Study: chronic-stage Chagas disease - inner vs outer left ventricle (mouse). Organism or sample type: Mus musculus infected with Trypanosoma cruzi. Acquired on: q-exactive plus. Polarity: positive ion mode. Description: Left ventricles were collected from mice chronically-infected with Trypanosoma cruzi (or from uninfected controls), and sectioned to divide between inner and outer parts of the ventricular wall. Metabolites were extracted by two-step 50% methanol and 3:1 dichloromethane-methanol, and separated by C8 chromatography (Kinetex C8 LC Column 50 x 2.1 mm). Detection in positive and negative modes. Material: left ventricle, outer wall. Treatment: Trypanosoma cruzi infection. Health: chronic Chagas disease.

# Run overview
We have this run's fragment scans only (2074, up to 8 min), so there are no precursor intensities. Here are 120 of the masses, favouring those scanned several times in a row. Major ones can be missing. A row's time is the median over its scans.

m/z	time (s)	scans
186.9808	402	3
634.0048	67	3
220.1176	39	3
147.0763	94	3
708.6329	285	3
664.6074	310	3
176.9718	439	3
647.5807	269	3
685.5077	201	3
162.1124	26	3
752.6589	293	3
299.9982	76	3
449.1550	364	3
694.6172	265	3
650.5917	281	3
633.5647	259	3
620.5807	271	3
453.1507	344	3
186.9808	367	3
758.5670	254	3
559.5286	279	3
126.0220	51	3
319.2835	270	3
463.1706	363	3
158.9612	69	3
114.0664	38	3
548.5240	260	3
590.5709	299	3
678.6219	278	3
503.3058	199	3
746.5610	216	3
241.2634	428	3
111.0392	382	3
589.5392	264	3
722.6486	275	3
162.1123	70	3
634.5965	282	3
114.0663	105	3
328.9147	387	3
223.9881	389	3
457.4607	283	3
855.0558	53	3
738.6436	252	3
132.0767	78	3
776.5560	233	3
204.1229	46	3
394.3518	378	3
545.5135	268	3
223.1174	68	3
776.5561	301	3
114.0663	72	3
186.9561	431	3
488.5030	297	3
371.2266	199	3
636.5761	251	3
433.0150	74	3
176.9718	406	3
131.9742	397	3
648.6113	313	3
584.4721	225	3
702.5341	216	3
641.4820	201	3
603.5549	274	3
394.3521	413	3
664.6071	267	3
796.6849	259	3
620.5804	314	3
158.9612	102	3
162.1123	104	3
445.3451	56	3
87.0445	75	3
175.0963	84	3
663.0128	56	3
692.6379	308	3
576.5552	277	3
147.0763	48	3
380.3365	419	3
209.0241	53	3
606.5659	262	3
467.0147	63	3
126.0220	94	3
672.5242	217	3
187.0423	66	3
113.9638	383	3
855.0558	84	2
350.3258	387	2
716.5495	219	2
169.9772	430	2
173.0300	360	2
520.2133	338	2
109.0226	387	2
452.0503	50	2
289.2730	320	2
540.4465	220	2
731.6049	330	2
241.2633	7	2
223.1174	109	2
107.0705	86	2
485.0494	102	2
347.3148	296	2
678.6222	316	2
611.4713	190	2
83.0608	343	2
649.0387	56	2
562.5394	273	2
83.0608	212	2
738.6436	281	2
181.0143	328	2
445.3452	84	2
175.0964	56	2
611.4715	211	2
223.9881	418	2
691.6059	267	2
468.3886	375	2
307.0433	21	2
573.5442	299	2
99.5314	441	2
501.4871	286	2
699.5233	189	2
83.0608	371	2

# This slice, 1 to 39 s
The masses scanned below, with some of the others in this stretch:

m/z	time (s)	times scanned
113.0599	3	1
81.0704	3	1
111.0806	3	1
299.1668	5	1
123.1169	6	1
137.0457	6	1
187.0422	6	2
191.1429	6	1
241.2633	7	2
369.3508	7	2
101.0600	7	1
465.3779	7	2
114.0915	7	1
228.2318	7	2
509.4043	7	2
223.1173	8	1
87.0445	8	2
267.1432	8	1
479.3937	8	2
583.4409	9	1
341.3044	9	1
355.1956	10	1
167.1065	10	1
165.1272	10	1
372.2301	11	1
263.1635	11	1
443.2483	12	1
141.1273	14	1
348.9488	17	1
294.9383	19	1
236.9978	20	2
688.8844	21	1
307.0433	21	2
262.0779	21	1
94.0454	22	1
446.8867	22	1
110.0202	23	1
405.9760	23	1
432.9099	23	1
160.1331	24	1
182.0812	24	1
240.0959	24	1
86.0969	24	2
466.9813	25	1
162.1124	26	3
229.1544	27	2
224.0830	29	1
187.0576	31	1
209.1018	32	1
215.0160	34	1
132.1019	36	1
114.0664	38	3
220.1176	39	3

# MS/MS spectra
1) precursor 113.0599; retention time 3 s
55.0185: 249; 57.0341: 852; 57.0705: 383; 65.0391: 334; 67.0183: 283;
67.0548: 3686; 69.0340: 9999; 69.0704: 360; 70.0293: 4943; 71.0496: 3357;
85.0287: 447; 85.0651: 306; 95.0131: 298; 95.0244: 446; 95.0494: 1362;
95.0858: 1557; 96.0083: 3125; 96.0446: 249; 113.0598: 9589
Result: The ion is C6H9O2+.
Ranked candidates for C6H10O3 [M+H-H2O]+: (Hydroxyethyl)methacrylate, C=C(C)C(=O)OCCO (14%) | something else (86%)
Peaks: 113.0598 precursor | 95.0494 C6H7O+ loss of H2O | 85.0287 C4H5O2+ loss of C2H4 | 71.0496 C4H7O+ loss of C2H2O | 69.0340 C4H5O+ loss of C2H4O | 67.0548 C5H7+ loss of CH2O2 | 57.0341 C3H5O+ loss of C3H4O

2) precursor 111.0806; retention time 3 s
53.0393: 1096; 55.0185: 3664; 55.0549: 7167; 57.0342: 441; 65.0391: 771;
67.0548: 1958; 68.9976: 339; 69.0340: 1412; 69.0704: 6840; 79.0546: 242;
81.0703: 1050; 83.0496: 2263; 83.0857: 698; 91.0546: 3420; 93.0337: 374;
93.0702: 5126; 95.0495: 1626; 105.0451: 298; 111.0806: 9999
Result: The ion is C7H11O+.
Peaks: 111.0806 precursor | 95.0495 C6H7O+ loss of CH4 | 93.0702 C7H9+ loss of H2O | 83.0857 C6H11+ loss of CO | 83.0496 C5H7O+ loss of C2H4 | 81.0703 C6H9+ loss of CH2O | 69.0704 C5H9+ loss of C2H2O | 69.0340 C4H5O+ loss of C3H6 | 67.0548 C5H7+ loss of C2H4O | 65.0391 C5H5+ loss of C2H6O | 57.0342 C3H5O+ loss of C4H6 | 55.0549 C4H7+ loss of C3H4O | 55.0185 C3H3O+ loss of C4H8 | 53.0393 C4H5+ loss of C3H6O

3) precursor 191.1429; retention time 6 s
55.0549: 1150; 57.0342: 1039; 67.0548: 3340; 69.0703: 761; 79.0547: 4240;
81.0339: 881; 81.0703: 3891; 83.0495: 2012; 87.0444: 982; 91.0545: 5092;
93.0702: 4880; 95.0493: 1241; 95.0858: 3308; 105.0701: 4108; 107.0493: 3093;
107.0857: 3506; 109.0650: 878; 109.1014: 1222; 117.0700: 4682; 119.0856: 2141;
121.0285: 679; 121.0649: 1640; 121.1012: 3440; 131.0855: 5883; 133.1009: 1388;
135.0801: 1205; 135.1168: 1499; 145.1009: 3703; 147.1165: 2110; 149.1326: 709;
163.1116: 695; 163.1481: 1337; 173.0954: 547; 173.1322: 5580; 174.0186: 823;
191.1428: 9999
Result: The ion is C13H19O+.
Peaks: 191.1428 precursor | 173.1322 C13H17+ loss of H2O | 163.1481 C12H19+ loss of CO | 163.1116 C11H15O+ loss of C2H4 | 149.1326 C11H17+ loss of C2H2O | 147.1165 C11H15+ loss of C2H4O | 145.1009 C11H13+ loss of C2H6O | 135.1168 C10H15+ loss of C3H4O | 135.0801 C9H11O+ loss of C4H8 | 131.0855 C10H11+ loss of C3H8O | 121.1012 C9H13+ loss of C4H6O | 121.0649 C8H9O+ loss of C5H10 | 119.0856 C9H11+ loss of C4H8O | 117.0700 C9H9+ loss of C4H10O | 109.1014 C8H13+ loss of C5H6O | 109.0650 C7H9O+ loss of C6H10 | 107.0857 C8H11+ loss of C5H8O | 107.0493 C7H7O+ loss of C6H12 | 105.0701 C8H9+ loss of C5H10O | 95.0858 C7H11+ loss of C6H8O | 95.0493 C6H7O+ loss of C7H12 | 93.0702 C7H9+ loss of C6H10O | 91.0545 C7H7+ | 83.0495 C5H7O+ | 81.0703 C6H9+ | 81.0339 C5H5O+ | 79.0547 C6H7+ | 69.0703 C5H9+ | 67.0548 C5H7+ | 57.0342 C3H5O+ | 55.0549 C4H7+

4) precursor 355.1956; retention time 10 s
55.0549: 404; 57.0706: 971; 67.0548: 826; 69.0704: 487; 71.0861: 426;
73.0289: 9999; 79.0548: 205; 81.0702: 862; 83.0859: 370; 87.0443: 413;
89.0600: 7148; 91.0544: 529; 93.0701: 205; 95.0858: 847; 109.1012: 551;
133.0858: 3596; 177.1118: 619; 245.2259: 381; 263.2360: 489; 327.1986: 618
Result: C15H31O9+; most likely C15H30O9 as [M+H]+. No structure assigned. Class: Carboxylic acids and derivatives.
Ranked candidates for C15H30O9 [M+H]+: O=COCCOCCOCCOCCOCCOCCOCCO (in silico) (22%) | something else (78%)
Peaks: 109.1012 C8H13+ | 95.0858 C7H11+ | 91.0544 C7H7+ | 89.0600 C4H9O2+ | 87.0443 C4H7O2+ | 81.0702 C6H9+ | 73.0289 C3H5O2+ | 71.0861 C5H11+ | 69.0704 C5H9+ | 67.0548 C5H7+ | 57.0706 C4H9+ | 55.0549 C4H7+

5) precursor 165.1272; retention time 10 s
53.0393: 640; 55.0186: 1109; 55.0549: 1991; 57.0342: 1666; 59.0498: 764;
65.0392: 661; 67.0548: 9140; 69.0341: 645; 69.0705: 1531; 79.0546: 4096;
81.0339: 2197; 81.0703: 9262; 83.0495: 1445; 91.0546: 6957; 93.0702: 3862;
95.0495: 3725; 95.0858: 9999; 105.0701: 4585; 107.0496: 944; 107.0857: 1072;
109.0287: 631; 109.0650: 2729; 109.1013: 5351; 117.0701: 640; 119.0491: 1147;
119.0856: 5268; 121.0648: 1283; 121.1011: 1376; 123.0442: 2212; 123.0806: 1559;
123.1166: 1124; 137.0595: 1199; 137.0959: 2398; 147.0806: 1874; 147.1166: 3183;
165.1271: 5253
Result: The ion is C11H17O+.
Peaks: 165.1271 precursor | 147.1166 C11H15+ loss of H2O | 137.0959 C9H13O+ loss of C2H4 | 123.1166 C9H15+ loss of C2H2O | 123.0806 C8H11O+ loss of C3H6 | 121.1011 C9H13+ loss of C2H4O | 121.0648 C8H9O+ loss of C3H8 | 119.0856 C9H11+ loss of C2H6O | 117.0701 C9H9+ | 109.1013 C8H13+ loss of C3H4O | 109.0650 C7H9O+ loss of C4H8 | 107.0857 C8H11+ loss of C3H6O | 107.0496 C7H7O+ loss of C4H10 | 105.0701 C8H9+ loss of C3H8O | 95.0858 C7H11+ loss of C4H6O | 95.0495 C6H7O+ loss of C5H10 | 93.0702 C7H9+ loss of C4H8O | 91.0546 C7H7+ loss of C4H10O | 83.0495 C5H7O+ loss of C6H10 | 81.0703 C6H9+ loss of C5H8O | 81.0339 C5H5O+ loss of C6H12 | 79.0546 C6H7+ loss of C5H10O | 69.0705 C5H9+ loss of C6H8O | 69.0341 C4H5O+ loss of C7H12 | 67.0548 C5H7+ loss of C6H10O | 65.0392 C5H5+ | 59.0498 C3H7O+ | 57.0342 C3H5O+ | 55.0549 C4H7+ | 55.0186 C3H3O+ | 53.0393 C4H5+

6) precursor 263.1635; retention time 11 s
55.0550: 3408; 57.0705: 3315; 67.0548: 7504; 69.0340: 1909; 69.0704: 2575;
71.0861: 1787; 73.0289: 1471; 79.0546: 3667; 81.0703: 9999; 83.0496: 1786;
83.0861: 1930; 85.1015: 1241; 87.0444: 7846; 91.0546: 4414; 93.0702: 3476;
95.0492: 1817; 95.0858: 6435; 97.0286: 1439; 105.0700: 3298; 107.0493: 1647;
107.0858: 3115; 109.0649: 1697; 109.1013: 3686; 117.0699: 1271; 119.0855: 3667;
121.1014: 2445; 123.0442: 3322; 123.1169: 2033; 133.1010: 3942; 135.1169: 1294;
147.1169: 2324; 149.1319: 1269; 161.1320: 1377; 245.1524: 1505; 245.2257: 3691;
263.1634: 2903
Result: The ion is C16H23O3+.
Ranked candidates for C16H24O4 [M+H-H2O]+: CC1CCCC=CC2CC(O)CC2C(O)C=CC(=O)O1 (11%) | something else (89%)
Peaks: 263.1634 precursor | 161.1320 C12H17+ | 149.1319 C11H17+ | 147.1169 C11H15+ | 135.1169 C10H15+ | 123.1169 C9H15+ | 123.0442 C7H7O2+ | 121.1014 C9H13+ | 119.0855 C9H11+ | 117.0699 C9H9+ | 109.1013 C8H13+ | 109.0649 C7H9O+ | 107.0858 C8H11+ | 107.0493 C7H7O+ | 105.0700 C8H9+ | 97.0286 C5H5O2+ | 95.0858 C7H11+ | 95.0492 C6H7O+ | 93.0702 C7H9+ | 91.0546 C7H7+ | 87.0444 C4H7O2+ | 85.1015 C6H13+ | 83.0861 C6H11+ | 83.0496 C5H7O+ | 81.0703 C6H9+ | 79.0546 C6H7+ | 73.0289 C3H5O2+ | 71.0861 C5H11+ | 69.0704 C5H9+ | 69.0340 C4H5O+ | 67.0548 C5H7+ | 57.0705 C4H9+ | 55.0550 C4H7+

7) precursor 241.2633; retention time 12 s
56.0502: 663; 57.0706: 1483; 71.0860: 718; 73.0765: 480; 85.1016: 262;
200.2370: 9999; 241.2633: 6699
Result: The ion is C15H33N2+.
Peaks: 241.2633 precursor | 200.2370 C13H30N+ loss of C2H3N | 73.0765 C3H9N2+ | 71.0860 C5H11+ | 57.0706 C4H9+ | 56.0502 C3H6N+

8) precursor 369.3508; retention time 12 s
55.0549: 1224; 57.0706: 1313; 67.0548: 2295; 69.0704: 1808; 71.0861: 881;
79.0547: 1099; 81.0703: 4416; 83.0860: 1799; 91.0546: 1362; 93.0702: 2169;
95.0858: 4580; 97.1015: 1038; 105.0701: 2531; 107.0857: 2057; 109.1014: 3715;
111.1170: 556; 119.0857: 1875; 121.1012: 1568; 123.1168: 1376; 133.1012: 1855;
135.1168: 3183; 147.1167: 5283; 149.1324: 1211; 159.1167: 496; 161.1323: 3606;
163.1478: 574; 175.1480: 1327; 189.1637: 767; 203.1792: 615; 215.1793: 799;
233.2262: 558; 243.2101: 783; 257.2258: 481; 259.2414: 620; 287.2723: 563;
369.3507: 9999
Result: The ion is C27H45+. Class: Steroids and steroid derivatives.
Peaks: 369.3507 precursor | 259.2414 C19H31+ | 257.2258 C19H29+ | 243.2101 C18H27+ | 233.2262 C17H29+ | 215.1793 C16H23+ | 203.1792 C15H23+ | 189.1637 C14H21+ | 175.1480 C13H19+ | 163.1478 C12H19+ | 161.1323 C12H17+ | 159.1167 C12H15+ | 149.1324 C11H17+ | 147.1167 C11H15+ | 135.1168 C10H15+ | 123.1168 C9H15+ | 121.1012 C9H13+ | 119.0857 C9H11+ | 111.1170 C8H15+ | 109.1014 C8H13+ | 107.0857 C8H11+ | 105.0701 C8H9+ | 97.1015 C7H13+ | 95.0858 C7H11+ | 93.0702 C7H9+ | 91.0546 C7H7+ | 83.0860 C6H11+ | 81.0703 C6H9+ | 79.0547 C6H7+ | 71.0861 C5H11+ | 69.0704 C5H9+ | 67.0548 C5H7+ | 57.0706 C4H9+ | 55.0549 C4H7+

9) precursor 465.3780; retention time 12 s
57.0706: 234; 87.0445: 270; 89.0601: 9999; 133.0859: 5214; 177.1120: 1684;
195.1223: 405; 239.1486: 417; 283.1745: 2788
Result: C25H53O7+; most likely C25H52O7 as [M+H]+. No structure assigned. Class: Organooxygen compounds.
Ranked candidates for C25H52O7 [M+H]+: CCCCCCCCCCCCCOCCOCCOCCOCCOCCOCCO (18%) | CCCCCCCCCCCC(C)OCCOCCOCCOCCOCCOCCO (in silico) (9%) | something else (73%)
Peaks: 283.1745 C12H27O7+ | 239.1486 C10H23O6+ | 195.1223 C8H19O5+

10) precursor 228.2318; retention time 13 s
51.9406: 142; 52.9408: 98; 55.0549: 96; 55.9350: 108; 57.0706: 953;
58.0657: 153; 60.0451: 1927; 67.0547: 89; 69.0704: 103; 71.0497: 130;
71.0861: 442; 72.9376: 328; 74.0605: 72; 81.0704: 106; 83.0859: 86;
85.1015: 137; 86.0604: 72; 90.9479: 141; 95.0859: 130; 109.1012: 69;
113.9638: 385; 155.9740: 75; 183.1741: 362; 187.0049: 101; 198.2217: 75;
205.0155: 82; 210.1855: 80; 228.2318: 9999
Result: The ion is C14H30NO+.
Peaks: 228.2318 precursor | 183.1741 C12H23O+ loss of C2H7N | 95.0859 C7H11+ | 85.1015 C6H13+ | 83.0859 C6H11+ | 81.0704 C6H9+ | 71.0861 C5H11+ | 71.0497 C4H7O+ | 69.0704 C5H9+ | 67.0547 C5H7+ | 60.0451 C2H6NO+ | 58.0657 C3H8N+ | 57.0706 C4H9+ | 55.0549 C4H7+

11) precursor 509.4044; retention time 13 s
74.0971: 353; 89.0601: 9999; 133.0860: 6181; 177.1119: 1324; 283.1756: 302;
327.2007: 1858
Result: C27H57O8+; most likely C27H56O8 as [M+H]+. No structure assigned. Class: Organooxygen compounds.
Ranked candidates for C27H56O8 [M+H]+: CCCCCCCCCCCCCOCCOCCOCCOCCOCCOCCOCCO (17%) | CCCCCCCCCCCC(C)OCCOCCOCCOCCOCCOCCOCCO (in silico) (8%) | CC(C)CCCCCCCCCCOCCOCCOCCOCCOCCOCCOCCO (4%) | something else (71%)
Peaks: 327.2007 C14H31O8+

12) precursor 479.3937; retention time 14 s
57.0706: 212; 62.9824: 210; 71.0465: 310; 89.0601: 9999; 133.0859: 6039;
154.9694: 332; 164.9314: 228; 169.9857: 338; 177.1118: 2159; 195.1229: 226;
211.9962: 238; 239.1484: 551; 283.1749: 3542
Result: C26H55O7+; most likely C26H54O7 as [M+H]+. No structure assigned. Class: Organooxygen compounds.
Ranked candidates for C26H54O7 [M+H]+: 3,6,9,12,15,18-Hexaoxadotriacontan-1-ol, CCCCCCCCCCCCCCOCCOCCOCCOCCOCCOCCO (29%) | CCCCCCCCCCCCC(C)OCCOCCOCCOCCOCCOCCO (in silico) (5%) | something else (66%)
Peaks: 283.1749 C12H27O7+ | 239.1484 C10H23O6+

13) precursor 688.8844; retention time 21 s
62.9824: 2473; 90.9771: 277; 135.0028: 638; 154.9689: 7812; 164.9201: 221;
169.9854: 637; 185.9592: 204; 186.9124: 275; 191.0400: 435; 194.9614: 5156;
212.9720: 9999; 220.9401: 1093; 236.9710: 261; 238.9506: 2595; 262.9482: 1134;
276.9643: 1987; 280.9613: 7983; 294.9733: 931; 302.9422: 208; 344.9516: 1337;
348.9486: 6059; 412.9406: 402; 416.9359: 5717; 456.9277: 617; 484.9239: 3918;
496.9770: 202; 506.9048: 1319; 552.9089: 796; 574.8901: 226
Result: Reads as inorganic or metal-containing ion.

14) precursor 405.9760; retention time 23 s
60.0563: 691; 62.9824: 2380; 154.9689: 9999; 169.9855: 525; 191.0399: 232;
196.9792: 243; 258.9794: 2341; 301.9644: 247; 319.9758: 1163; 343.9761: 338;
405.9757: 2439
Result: Reads as inorganic or metal-containing ion.

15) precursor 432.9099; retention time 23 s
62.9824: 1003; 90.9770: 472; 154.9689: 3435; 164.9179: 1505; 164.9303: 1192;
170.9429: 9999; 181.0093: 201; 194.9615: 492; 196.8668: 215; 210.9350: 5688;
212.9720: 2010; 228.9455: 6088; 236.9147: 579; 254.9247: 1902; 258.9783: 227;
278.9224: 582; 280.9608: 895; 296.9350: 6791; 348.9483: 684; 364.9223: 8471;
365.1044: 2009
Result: Reads as inorganic or metal-containing ion.

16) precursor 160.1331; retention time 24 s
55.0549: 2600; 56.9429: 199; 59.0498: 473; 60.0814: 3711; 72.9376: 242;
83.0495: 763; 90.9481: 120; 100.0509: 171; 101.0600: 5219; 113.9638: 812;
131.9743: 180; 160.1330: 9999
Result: The ion is C8H18NO2+.
Peaks: 160.1330 precursor | 101.0600 C5H9O2+ loss of C3H9N | 83.0495 C5H7O+ | 60.0814 C3H10N+ | 59.0498 C3H7O+ | 55.0549 C4H7+

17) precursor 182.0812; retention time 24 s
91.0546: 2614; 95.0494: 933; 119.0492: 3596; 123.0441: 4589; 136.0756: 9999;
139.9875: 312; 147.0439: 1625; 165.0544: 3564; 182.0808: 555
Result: The ion is C9H12NO3+. Class: Carboxylic acids and derivatives.
Peaks: 182.0808 precursor | 165.0544 C9H9O3+ loss of NH3 | 147.0439 C9H7O2+ loss of H2O + NH3 | 136.0756 C8H10NO+ loss of CH2O2 | 123.0441 C7H7O2+ loss of C2H5NO | 119.0492 C8H7O+ loss of CH5NO2 | 95.0494 C6H7O+ loss of C3H5NO2 | 91.0546 C7H7+ loss of C2H5NO3

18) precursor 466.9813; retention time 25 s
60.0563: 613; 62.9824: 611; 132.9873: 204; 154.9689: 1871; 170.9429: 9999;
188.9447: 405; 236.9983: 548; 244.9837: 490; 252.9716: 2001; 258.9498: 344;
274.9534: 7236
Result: Reads as inorganic or metal-containing ion.

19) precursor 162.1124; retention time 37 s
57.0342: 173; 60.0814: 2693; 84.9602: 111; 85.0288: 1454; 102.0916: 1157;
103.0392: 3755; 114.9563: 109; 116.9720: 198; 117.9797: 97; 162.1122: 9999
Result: The ion is C7H16NO3+. Class: Organonitrogen compounds.
Peaks: 162.1122 precursor | 103.0392 C4H7O3+ loss of C3H9N | 102.0916 C5H12NO+ loss of C2H4O2 | 85.0288 C4H5O2+ | 60.0814 C3H10N+ | 57.0342 C3H5O+

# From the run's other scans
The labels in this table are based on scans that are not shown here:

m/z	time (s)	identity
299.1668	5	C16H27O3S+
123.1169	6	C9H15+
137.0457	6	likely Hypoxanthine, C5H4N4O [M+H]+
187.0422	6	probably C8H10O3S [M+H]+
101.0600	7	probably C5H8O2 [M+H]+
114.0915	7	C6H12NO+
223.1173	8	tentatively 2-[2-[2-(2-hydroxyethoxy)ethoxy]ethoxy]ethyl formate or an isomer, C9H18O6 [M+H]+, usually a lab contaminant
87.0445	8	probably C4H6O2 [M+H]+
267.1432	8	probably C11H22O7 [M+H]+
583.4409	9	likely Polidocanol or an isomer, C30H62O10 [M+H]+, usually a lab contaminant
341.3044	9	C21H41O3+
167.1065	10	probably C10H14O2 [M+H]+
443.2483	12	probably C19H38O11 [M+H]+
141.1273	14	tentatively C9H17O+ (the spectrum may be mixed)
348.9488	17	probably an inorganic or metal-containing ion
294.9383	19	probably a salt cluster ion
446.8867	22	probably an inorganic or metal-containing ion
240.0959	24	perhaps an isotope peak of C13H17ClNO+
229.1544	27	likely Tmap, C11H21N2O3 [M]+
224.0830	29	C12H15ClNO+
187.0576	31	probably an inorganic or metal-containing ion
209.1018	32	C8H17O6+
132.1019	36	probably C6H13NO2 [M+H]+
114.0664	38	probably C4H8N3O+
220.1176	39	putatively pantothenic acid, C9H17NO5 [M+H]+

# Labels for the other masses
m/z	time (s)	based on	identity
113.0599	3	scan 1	C6H9O2+
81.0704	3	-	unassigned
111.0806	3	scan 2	C7H11O+
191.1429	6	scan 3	C13H19O+
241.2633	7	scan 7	C15H33N2+
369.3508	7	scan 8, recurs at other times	C27H45+ (perhaps background, or a peak's tail)
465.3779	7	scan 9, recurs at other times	probably C25H52O7 [M+H]+ (perhaps background, or a peak's tail)
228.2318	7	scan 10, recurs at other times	C14H30NO+ (perhaps background, or a peak's tail)
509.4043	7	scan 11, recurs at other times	probably C27H56O8 [M+H]+ (perhaps background, or a peak's tail)
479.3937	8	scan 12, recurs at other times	probably C26H54O7 [M+H]+ (perhaps background, or a peak's tail)
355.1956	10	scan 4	probably C15H30O9 [M+H]+
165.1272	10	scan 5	C11H17O+
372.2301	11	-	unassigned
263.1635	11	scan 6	C16H23O3+
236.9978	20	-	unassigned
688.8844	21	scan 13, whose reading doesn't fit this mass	unassigned
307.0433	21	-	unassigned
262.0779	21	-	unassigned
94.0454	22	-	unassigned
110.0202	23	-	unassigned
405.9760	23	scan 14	probably an inorganic or metal-containing ion
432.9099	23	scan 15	probably an inorganic or metal-containing ion
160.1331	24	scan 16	C8H18NO2+
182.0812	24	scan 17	C9H12NO3+
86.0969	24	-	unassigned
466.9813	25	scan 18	probably an inorganic or metal-containing ion
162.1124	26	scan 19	C7H16NO3+
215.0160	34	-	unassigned